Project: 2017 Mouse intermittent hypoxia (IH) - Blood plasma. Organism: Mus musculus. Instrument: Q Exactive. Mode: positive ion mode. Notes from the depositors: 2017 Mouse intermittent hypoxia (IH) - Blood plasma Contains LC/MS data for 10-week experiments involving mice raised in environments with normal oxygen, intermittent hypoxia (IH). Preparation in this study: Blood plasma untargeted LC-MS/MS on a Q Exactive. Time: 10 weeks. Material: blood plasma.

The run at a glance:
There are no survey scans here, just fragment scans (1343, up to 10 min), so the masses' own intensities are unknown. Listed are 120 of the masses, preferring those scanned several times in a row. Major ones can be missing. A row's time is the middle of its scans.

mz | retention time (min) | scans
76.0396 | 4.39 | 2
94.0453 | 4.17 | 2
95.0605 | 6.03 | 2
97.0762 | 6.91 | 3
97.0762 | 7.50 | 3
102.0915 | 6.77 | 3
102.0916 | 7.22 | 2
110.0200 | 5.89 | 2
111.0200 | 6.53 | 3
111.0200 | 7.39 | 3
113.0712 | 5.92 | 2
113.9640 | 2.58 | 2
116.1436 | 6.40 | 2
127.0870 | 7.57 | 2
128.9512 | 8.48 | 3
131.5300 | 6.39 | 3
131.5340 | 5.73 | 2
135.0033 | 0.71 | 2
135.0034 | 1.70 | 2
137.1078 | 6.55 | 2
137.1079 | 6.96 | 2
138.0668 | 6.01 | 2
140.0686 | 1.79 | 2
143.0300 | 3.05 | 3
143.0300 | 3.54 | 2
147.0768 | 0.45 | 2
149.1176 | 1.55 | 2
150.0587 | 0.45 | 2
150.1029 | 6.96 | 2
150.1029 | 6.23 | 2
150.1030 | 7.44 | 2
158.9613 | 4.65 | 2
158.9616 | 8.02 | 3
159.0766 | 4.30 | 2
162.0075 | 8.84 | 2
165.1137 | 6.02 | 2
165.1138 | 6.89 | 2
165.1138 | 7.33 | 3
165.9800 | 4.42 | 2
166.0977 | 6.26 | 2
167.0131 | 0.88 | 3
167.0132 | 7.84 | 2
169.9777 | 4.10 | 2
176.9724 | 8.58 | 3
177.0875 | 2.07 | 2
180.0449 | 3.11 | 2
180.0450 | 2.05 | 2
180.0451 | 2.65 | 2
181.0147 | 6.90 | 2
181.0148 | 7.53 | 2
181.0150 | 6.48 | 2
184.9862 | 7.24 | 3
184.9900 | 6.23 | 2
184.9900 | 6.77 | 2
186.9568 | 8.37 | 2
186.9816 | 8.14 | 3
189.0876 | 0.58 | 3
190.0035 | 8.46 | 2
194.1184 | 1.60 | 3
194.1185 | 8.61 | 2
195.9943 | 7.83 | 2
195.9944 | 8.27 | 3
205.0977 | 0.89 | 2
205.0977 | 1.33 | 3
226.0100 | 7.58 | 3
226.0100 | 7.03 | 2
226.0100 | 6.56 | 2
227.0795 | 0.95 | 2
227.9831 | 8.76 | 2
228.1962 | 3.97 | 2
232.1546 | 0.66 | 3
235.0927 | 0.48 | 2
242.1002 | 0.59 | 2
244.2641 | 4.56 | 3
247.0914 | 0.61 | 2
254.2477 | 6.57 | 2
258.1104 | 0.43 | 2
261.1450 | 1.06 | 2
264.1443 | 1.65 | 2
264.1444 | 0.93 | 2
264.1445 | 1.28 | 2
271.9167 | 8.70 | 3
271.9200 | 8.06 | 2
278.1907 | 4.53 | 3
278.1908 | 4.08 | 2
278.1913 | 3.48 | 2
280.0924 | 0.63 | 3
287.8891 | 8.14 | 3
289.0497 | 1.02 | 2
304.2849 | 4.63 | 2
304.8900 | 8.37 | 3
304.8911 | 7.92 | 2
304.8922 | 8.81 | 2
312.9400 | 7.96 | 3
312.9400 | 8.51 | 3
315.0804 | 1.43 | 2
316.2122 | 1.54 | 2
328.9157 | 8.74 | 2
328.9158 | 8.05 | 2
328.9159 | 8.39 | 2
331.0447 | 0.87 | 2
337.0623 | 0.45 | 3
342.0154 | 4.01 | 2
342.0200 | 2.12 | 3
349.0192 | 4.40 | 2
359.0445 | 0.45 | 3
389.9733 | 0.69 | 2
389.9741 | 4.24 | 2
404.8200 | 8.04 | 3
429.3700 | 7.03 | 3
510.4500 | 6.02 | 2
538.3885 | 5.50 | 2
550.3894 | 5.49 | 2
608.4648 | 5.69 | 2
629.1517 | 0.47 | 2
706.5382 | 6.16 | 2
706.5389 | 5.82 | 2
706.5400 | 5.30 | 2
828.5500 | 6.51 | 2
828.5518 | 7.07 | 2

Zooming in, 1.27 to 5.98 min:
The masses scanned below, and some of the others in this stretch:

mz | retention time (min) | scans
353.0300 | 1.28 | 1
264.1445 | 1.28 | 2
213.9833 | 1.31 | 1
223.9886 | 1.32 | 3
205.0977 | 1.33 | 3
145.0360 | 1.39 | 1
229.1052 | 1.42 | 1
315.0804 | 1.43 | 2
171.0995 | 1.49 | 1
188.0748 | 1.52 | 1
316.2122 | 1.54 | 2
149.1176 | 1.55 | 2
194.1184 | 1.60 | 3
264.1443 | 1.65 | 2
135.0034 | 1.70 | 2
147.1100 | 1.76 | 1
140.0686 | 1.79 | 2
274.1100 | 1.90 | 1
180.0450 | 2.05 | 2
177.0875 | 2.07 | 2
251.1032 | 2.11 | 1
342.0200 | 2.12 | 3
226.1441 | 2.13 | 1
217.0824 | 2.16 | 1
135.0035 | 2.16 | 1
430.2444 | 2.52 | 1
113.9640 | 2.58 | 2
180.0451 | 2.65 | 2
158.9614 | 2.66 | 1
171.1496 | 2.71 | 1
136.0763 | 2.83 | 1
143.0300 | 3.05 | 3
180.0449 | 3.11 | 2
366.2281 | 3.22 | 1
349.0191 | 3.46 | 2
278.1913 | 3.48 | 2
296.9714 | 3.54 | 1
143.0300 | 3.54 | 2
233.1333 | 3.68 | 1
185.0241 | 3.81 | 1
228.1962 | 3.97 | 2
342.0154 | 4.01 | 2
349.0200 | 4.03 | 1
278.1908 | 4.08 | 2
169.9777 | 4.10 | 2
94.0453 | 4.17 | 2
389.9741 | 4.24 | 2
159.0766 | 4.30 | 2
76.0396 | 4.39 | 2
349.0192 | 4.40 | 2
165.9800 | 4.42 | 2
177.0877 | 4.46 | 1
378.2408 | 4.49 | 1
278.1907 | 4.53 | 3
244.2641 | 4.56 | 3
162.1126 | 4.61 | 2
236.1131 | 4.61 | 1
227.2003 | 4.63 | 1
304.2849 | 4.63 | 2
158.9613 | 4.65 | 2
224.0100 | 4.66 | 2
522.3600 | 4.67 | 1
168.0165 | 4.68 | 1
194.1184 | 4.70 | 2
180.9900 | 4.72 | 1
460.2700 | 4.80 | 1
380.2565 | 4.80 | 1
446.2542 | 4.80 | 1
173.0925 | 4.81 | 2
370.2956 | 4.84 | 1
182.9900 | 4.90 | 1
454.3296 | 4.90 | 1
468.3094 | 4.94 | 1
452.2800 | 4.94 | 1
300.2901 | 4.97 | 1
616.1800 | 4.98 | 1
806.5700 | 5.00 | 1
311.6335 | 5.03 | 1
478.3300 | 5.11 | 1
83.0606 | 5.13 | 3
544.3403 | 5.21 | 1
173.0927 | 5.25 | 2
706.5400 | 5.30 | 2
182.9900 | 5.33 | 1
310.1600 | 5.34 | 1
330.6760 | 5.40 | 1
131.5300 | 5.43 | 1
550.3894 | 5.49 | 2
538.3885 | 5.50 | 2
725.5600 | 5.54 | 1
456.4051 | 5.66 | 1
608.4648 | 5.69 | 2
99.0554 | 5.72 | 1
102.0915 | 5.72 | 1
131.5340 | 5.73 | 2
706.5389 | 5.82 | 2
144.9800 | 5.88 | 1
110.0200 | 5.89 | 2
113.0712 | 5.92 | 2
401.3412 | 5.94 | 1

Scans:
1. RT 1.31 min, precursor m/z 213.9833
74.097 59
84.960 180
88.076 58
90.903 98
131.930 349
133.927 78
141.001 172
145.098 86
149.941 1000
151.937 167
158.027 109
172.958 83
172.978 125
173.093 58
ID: Reads as inorganic or metal-containing ion. Estimated probability 0.80.

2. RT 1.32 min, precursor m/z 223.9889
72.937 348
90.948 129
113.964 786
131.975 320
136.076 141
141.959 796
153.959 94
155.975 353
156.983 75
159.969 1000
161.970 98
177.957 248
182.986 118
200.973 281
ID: Reads as inorganic or metal-containing ion. Estimated probability 0.80.

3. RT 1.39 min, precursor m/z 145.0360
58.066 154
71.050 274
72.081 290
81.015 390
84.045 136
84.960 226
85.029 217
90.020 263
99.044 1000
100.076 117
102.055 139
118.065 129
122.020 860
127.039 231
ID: Fragments with one fitting formula: 85.029 C4H5O2+, 84.045 C4H6NO+. No formula scored well. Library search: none.

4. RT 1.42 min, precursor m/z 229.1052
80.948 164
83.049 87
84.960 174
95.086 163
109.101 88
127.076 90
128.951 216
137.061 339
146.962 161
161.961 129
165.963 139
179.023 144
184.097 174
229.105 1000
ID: Fragments with one fitting formula: 95.086 C7H11+. No formula scored well. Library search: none.

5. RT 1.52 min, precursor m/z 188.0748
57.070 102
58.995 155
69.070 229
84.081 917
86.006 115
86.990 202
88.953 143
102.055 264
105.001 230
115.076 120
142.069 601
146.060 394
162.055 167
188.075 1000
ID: Losses from the precursor: CH2O2 to 142.069. Assigned ions: 142.069 C7H12NS+, 105.001 C3H5O2S+, 102.055 C4H8NO2+, 84.081 C5H10N+. Likely formula C8H13NO2S ([M+H]+, ion C8H14NO2S+). Estimated probability 0.86. Class: Carboxylic acids and derivatives.
Candidates for C8H13NO2S [M+H]+, with the chance of each: CCCCC1=NC(C(=O)O)CS1 (in silico): 0.14; CC(C)CC1=NC(C(=O)O)CS1: 0.12; 2-butan-2-yl-4,5-dihydro-1,3-thiazole-4-carboxylic acid, CCC(C)C1=NC(C(=O)O)CS1: 0.09; not listed: 0.65

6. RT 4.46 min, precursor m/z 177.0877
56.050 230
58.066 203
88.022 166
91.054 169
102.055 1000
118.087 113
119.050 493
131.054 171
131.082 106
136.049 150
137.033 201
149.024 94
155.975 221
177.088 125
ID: Losses from the precursor: CH2O2 to 131.082, C2H5NO2 to 102.055. Peaks explained: 131.082 C5H11N2O2+, 118.087 C5H12NO2+, 102.055 C4H8NO2+, 58.066 C3H8N+, 56.050 C3H6N+. [M+H]+ of C6H12N2O4; best candidate, uncertain: Ethylenediaminediacetic acid, O=C(O)CNCCNCC(=O)O. Estimated probability 0.58. Class: Carboxylic acids and derivatives.
Candidates for C6H12N2O4 [M+H]+, with the chance of each: Ethylenediaminediacetic acid, O=C(O)CNCCNCC(=O)O: 0.58; 2-amino-3-(carboxymethylamino)butanoic acid, CC(NCC(=O)O)C(N)C(=O)O: 0.10; 2-amino-4-(2-aminoacetyl)oxybutanoic acid, NCC(=O)OCCC(N)C(=O)O: 0.06; not listed: 0.26

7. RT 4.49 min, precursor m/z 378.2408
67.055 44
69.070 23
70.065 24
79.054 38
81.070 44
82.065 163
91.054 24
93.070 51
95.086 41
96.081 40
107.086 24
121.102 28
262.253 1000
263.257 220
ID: Fragment formulas: 95.086 C7H11+, 93.070 C7H9+, 82.065 C5H8N+, 81.070 C6H9+, 67.055 C5H7+. Ion formula C18H37NO5P+; adduct and structure open. Much of the strong signal is not assigned to this ion.

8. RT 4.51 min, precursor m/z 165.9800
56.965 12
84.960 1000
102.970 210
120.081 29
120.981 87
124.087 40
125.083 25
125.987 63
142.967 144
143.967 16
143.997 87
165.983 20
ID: Reads as inorganic or metal-containing ion. Estimated probability 0.80.

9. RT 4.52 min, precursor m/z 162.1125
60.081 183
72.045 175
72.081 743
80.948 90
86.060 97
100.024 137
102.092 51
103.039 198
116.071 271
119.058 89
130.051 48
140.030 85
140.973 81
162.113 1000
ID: Losses from the precursor: C2H6O to 116.071, C3H9N to 103.039. Fragments with one fitting formula: 116.071 C5H10NO2+, 103.039 C4H7O3+, 72.081 C4H10N+, 72.045 C3H6NO+, 60.081 C3H10N+. Formula candidates: C7H16NO3+ 0.30. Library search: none.

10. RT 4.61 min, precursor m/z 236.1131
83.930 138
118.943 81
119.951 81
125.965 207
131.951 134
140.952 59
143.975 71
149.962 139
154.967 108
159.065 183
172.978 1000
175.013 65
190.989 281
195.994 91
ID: Ion formula C9H18NO6+; adduct and structure open. Much of the strong signal is not assigned to this ion.

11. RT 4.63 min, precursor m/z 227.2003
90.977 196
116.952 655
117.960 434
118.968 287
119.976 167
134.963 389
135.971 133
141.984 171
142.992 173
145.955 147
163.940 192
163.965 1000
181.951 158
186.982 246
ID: Likely formula C14H26O2 ([M+H]+, ion C14H27O2+). Much of the strong signal is not assigned to this ion.

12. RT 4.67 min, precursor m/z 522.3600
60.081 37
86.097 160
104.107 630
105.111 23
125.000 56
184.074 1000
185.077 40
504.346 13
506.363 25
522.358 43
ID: Ion formula probably C26H53NO7P+. A better scan would help confirm this. Estimated probability 0.58.

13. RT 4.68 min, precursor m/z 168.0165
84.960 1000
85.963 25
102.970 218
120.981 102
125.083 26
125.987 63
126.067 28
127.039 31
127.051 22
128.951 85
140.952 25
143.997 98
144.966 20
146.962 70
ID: Reads as inorganic or metal-containing ion. Estimated probability 0.80.

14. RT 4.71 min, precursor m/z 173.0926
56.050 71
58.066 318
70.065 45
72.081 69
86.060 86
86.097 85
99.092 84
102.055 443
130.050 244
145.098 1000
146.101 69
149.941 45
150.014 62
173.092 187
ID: Losses from the precursor: CO to 145.098. Peaks explained: 145.098 C6H13N2O2+, 130.050 C5H8NO3+, 102.055 C4H8NO2+, 86.097 C5H12N+, 86.060 C4H8NO+, 58.066 C3H8N+. Likely formula C7H12N2O3 ([M+H]+, ion C7H13N2O3+). Estimated probability 0.85. Class: Carboxylic acids and derivatives.
Candidates for C7H12N2O3 [M+H]+, with the chance of each: 2-(4-methyl-2-oxopiperazin-1-yl)acetic acid, CN1CCN(CC(=O)O)C(=O)C1: 0.10; 1,4-dimethyl-5-oxopiperazine-2-carboxylic acid, CN1CC(C(=O)O)N(C)CC1=O: 0.04; not listed: 0.86

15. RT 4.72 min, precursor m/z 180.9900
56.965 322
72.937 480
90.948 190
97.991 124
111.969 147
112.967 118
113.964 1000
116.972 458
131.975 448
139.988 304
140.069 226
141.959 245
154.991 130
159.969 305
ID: Reads as inorganic or metal-containing ion. Estimated probability 0.80.

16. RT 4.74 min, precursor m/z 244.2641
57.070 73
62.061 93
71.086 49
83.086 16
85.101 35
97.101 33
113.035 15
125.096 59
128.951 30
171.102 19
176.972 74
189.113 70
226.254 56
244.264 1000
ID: Losses from the precursor: H2O to 226.254. Likely formula C15H33NO ([M+H]+, ion C15H34NO+). A better scan would help confirm this. Estimated probability 0.92.
Candidates for C15H33NO [M+H]+, with the chance of each: 2-(tridecan-2-ylamino)ethanol, CCCCCCCCCCCC(C)NCCO: 0.14; not listed: 0.86

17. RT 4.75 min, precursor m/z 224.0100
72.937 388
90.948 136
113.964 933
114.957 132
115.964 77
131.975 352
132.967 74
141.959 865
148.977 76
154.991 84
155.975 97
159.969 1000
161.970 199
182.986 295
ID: Reads as inorganic or metal-containing ion. Estimated probability 0.80.

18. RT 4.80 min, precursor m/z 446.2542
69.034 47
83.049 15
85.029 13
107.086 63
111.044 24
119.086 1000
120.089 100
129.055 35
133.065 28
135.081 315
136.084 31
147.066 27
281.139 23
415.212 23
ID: Fragment formulas: 135.081 C9H11O+, 119.086 C9H11+, 107.086 C8H11+, 69.034 C4H5O+. Likely formula C25H32O6 ([M+NH4]+, ion C25H36NO6+). Estimated probability 0.90.
Candidates for C25H32O6 [M+NH4]+, with the chance of each: Cc1ccc(C2OC(C(O)CO)C3OC(c4ccc(C)c(C)c4)OC(C)C3O2)cc1C: 0.13; Cc1ccc(C2OC3COC(c4ccc(C(C)C)cc4)OC3C(C(O)CO)O2)cc1C: 0.09; Cc1ccc(C2OCC3OC(c4ccc(C(C)C)cc4)OC(C(O)CO)C3O2)cc1C: 0.05; not listed: 0.73

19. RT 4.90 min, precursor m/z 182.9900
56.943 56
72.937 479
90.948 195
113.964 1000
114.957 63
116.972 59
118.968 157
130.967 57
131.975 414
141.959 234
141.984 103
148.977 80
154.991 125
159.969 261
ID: Reads as inorganic or metal-containing ion. Estimated probability 0.80.

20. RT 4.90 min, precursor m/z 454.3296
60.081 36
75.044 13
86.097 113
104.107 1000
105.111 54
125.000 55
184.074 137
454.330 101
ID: Fragment formulas: 184.074 C5H15NO4P+, 125.000 C2H6O4P+, 104.107 C5H14NO+, 86.097 C5H12N+. Probably LPC O-14:0, C22H48NO6P, as [M+H]+. Estimated probability 0.81.

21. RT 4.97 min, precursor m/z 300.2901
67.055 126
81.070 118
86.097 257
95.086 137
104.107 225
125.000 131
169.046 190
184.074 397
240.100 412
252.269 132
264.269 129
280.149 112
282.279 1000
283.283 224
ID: Losses from the precursor: H2O to 282.279, 2 H2O to 264.269. Fragments with one fitting formula: 104.107 C5H14NO+, 95.086 C7H11+, 86.097 C5H12N+, 81.070 C6H9+, 67.055 C5H7+. Commonly read as 104.107 (choline), though other structures fit. No formula scored well. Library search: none.

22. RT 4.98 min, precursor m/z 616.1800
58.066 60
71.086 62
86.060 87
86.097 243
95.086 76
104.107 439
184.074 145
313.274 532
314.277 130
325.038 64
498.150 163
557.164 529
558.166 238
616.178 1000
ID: Fragments with one fitting formula: 104.107 C5H14NO+, 95.086 C7H11+, 86.097 C5H12N+, 86.060 C4H8NO+, 71.086 C5H11+. Commonly read as 104.107 (choline), though other structures fit. No formula scored well. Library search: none.

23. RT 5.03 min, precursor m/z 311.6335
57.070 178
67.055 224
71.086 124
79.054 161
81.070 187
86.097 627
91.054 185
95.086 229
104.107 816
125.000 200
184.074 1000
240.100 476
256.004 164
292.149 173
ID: Fragments with one fitting formula: 104.107 C5H14NO+, 95.086 C7H11+, 86.097 C5H12N+, 81.070 C6H9+, 67.055 C5H7+. Commonly read as 104.107 (choline), though other structures fit. No formula scored well. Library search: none.

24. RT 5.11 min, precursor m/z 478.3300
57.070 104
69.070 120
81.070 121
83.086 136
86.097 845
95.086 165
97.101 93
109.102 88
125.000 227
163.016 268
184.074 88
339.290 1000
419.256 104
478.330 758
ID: Losses from the precursor: C3H9N to 419.256. Ion formula probably C24H49NO6P+. Another ion of the same compound would help confirm this. Estimated probability 0.83.

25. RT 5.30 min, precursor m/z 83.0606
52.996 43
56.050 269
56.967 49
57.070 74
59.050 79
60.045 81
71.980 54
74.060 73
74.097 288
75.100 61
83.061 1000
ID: Losses from the precursor: HCN to 56.050. Ion formula C4H7N2+; adduct and structure open.

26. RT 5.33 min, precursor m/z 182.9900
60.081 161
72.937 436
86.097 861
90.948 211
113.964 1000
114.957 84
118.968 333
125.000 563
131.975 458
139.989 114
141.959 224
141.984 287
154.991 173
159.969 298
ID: Reads as inorganic or metal-containing ion. Estimated probability 0.80.

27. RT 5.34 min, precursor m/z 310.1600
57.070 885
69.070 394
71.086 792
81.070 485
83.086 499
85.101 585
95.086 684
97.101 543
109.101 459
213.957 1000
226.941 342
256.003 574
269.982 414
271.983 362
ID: Fragments with one fitting formula: 97.101 C7H13+, 95.086 C7H11+, 85.101 C6H13+, 71.086 C5H11+, 57.070 C4H9+. No formula scored well. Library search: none.

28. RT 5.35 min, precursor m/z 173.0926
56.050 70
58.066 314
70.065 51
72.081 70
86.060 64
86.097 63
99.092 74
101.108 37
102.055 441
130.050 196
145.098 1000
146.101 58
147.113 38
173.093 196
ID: Losses from the precursor: CO to 145.098. Assigned product ions: 145.098 C6H13N2O2+, 130.050 C5H8NO3+, 102.055 C4H8NO2+, 58.066 C3H8N+. Likely formula C7H12N2O3 ([M+H]+, ion C7H13N2O3+). Estimated probability 0.85. Class: Carboxylic acids and derivatives.
Candidates for C7H12N2O3 [M+H]+, with the chance of each: 2-(4-methyl-2-oxopiperazin-1-yl)acetic acid, CN1CCN(CC(=O)O)C(=O)C1: 0.10; 1,4-dimethyl-5-oxopiperazine-2-carboxylic acid, CN1CC(C(=O)O)N(C)CC1=O: 0.04; not listed: 0.86

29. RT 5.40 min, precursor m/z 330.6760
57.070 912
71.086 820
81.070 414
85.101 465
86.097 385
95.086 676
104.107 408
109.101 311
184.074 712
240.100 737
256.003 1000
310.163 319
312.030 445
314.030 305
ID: Fragments with one fitting formula: 95.086 C7H11+, 85.101 C6H13+, 81.070 C6H9+, 71.086 C5H11+, 57.070 C4H9+. No formula scored well. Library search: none.

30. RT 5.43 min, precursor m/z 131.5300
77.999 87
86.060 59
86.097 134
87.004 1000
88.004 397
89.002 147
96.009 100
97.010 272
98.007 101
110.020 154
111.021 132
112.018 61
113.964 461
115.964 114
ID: No formula scored well. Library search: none.

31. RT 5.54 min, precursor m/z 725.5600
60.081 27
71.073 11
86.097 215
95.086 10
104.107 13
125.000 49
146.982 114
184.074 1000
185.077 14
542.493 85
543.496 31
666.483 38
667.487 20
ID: Fragments: 542.493 C36H64NO2+, 184.074 C5H15NO4P+, 125.000 C2H6O4P+, 86.097 C5H12N+. Probably SM 36:4;O2, C41H77N2O6P, as [M+H]+. Estimated probability 0.89.

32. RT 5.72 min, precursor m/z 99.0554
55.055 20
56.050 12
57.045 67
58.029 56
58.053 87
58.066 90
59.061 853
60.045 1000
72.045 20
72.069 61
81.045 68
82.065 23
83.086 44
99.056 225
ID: Fragments: 81.045 C4H5N2+, 60.045 C2H6NO+, 58.029 C2H4NO+, 57.045 C2H5N2+. Likely formula C4H6N2O ([M+H]+, ion C4H7N2O+). Estimated probability 0.72.

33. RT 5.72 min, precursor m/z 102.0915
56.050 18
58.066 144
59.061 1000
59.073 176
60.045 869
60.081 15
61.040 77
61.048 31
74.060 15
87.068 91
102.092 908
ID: Losses from the precursor: C3H6 to 60.045. Peaks explained: 60.045 C2H6NO+, 58.066 C3H8N+. Ion formula C5H12NO+; adduct and structure open. Estimated probability 1.00.

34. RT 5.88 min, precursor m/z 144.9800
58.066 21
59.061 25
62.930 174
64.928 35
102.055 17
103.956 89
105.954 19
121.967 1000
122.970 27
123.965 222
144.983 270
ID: Reads as inorganic or metal-containing ion. Estimated probability 0.80.

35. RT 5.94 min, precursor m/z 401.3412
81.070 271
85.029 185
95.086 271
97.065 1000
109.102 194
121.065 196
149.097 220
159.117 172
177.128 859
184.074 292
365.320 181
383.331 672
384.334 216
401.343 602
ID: Losses from the precursor: H2O to 383.331, 2 H2O to 365.320. Peaks explained: 383.331 C27H43O+, 177.128 C12H17O+, 149.097 C10H13O+, 97.065 C6H9O+, 95.086 C7H11+, 81.070 C6H9+. [M+H]+ of C27H44O2; best candidate, uncertain: 7-alpha-hydroxy-4-cholesten-3-one, CC(C)CCCC(C)C1CCC2C3C(O)CC4=CC(=O)CCC4(C)C3CCC12C. Estimated probability 0.52. Class: Steroids and steroid derivatives.
Candidates for C27H44O2 [M+H]+, with the chance of each: 7-alpha-hydroxy-4-cholesten-3-one, CC(C)CCCC(C)C1CCC2C3C(O)CC4=CC(=O)CCC4(C)C3CCC12C: 0.52; CC(C)CCCC(C)C1CC(O)C2C3CC=C4CC(=O)CCC4(C)C3CCC12C: 0.08; CC(C)CCCC(C)C1CCC2C3CC(O)C4=CC(=O)CCC4(C)C3CCC12C: 0.06; CC(C)CCCC(C)C1CCC2C3CCC4=CC(=O)CCC4(C)C3C(O)CC12C: 0.05; CC(C)CCCC(C)C1CCC2C3CCC4=CC(=O)CC(O)C4(C)C3CCC12C: 0.04; not listed: 0.25

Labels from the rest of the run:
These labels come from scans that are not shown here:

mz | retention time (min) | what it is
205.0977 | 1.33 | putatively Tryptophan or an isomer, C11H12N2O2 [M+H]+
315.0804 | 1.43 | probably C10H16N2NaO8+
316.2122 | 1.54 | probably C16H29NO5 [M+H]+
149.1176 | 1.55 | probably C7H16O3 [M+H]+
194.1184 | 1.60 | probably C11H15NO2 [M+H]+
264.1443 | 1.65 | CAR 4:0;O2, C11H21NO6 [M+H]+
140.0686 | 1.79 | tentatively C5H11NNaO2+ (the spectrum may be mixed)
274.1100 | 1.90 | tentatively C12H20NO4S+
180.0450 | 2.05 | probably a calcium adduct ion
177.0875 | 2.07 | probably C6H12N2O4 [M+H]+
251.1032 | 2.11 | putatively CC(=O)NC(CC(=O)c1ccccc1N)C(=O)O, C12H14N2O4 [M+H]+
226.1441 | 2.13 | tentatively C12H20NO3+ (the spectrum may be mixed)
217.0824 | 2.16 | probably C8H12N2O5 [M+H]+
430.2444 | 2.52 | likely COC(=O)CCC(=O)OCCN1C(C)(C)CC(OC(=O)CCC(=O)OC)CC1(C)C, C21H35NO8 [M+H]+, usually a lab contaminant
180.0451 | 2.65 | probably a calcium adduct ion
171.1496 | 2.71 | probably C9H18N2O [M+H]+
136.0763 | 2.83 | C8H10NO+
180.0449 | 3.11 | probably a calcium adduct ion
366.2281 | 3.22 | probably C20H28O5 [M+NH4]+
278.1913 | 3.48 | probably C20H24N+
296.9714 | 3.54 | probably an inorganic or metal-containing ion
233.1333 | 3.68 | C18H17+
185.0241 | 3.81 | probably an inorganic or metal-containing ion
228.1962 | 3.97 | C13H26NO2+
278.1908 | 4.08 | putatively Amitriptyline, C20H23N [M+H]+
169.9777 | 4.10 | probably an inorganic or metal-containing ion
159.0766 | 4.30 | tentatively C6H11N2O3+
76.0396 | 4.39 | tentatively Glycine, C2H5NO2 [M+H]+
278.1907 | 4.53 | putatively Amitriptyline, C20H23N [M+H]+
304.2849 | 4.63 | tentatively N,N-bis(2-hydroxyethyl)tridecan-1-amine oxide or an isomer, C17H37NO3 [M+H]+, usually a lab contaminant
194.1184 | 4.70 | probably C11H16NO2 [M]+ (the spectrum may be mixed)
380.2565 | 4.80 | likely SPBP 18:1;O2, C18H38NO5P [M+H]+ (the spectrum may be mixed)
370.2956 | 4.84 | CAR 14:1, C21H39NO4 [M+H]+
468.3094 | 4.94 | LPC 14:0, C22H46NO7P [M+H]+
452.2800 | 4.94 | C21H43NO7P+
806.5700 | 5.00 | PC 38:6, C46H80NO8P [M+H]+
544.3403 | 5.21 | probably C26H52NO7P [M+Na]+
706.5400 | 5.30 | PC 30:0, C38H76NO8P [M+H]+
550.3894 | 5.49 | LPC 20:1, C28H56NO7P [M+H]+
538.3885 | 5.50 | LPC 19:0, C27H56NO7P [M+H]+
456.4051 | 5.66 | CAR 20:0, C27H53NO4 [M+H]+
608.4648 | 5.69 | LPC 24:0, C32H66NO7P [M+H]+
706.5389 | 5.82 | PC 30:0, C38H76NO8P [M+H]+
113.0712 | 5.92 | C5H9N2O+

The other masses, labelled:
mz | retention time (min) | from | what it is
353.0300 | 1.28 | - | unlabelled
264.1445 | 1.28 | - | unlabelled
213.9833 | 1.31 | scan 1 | probably an inorganic or metal-containing ion
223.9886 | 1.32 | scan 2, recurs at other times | probably an inorganic or metal-containing ion (perhaps background, or a peak's tail)
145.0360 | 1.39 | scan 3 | unlabelled
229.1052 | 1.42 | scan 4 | unlabelled
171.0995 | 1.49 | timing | probably [M+Na]+ of the molecule that gives 149.1176 (C7H16O3)
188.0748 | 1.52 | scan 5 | probably C8H13NO2S [M+H]+
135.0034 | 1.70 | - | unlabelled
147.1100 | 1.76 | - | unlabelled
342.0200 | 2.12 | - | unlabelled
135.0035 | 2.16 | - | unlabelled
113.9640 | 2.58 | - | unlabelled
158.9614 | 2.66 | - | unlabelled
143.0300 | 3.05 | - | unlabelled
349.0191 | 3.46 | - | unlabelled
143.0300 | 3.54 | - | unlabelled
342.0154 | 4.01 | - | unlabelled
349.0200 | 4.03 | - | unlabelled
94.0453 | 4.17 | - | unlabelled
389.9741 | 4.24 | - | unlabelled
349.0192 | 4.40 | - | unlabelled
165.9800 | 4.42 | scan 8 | probably an inorganic or metal-containing ion
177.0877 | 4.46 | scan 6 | tentatively Ethylenediaminediacetic acid, C6H12N2O4 [M+H]+
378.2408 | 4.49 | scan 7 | probably C18H37NO5P+ (the spectrum may be mixed)
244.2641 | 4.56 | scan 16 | probably C15H33NO [M+H]+
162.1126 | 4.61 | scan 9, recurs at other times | unlabelled (perhaps background, or a peak's tail)
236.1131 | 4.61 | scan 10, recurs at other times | probably C9H18NO6+ (the spectrum may be mixed) (perhaps background, or a peak's tail)
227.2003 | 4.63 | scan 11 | probably C14H26O2 [M+H]+ (the spectrum may be mixed)
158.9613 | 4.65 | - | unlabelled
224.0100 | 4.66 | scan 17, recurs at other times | probably an inorganic or metal-containing ion (perhaps background, or a peak's tail)
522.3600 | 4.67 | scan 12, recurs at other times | tentatively C26H53NO7P+ (perhaps background, or a peak's tail)
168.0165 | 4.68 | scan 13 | probably an inorganic or metal-containing ion
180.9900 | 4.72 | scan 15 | probably an inorganic or metal-containing ion
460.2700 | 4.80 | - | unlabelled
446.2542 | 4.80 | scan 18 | probably C25H32O6 [M+NH4]+
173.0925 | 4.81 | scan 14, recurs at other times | probably C7H12N2O3 [M+H]+ (perhaps background, or a peak's tail)
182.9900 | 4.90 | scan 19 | probably an inorganic or metal-containing ion
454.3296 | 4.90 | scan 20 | likely LPC O-14:0, C22H48NO6P [M+H]+
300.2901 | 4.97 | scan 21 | unlabelled
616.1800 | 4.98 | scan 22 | unlabelled
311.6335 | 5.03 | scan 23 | unlabelled
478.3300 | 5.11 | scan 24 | tentatively C24H49NO6P+
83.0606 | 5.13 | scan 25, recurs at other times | probably C4H7N2+ (perhaps background, or a peak's tail)
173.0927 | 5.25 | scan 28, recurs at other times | probably C7H12N2O3 [M+H]+ (perhaps background, or a peak's tail)
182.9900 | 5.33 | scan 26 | probably an inorganic or metal-containing ion
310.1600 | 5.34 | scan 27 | unlabelled
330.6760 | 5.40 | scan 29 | unlabelled
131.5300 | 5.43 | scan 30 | unlabelled
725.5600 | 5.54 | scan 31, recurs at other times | likely SM 36:4;O2, C41H77N2O6P [M+H]+ (perhaps background, or a peak's tail)
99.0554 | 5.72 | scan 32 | probably C4H6N2O [M+H]+
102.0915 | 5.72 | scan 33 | C5H12NO+
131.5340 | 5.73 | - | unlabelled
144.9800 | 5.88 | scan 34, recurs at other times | probably an inorganic or metal-containing ion (perhaps background, or a peak's tail)
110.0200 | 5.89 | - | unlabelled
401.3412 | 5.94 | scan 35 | tentatively 7-alpha-hydroxy-4-cholesten-3-one, C27H44O2 [M+H]+

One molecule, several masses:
- At 1.55 min, 2 masses probably come from one molecule, C7H16O3: 149.1176 [M+H]+ and 171.0995 [M+Na]+.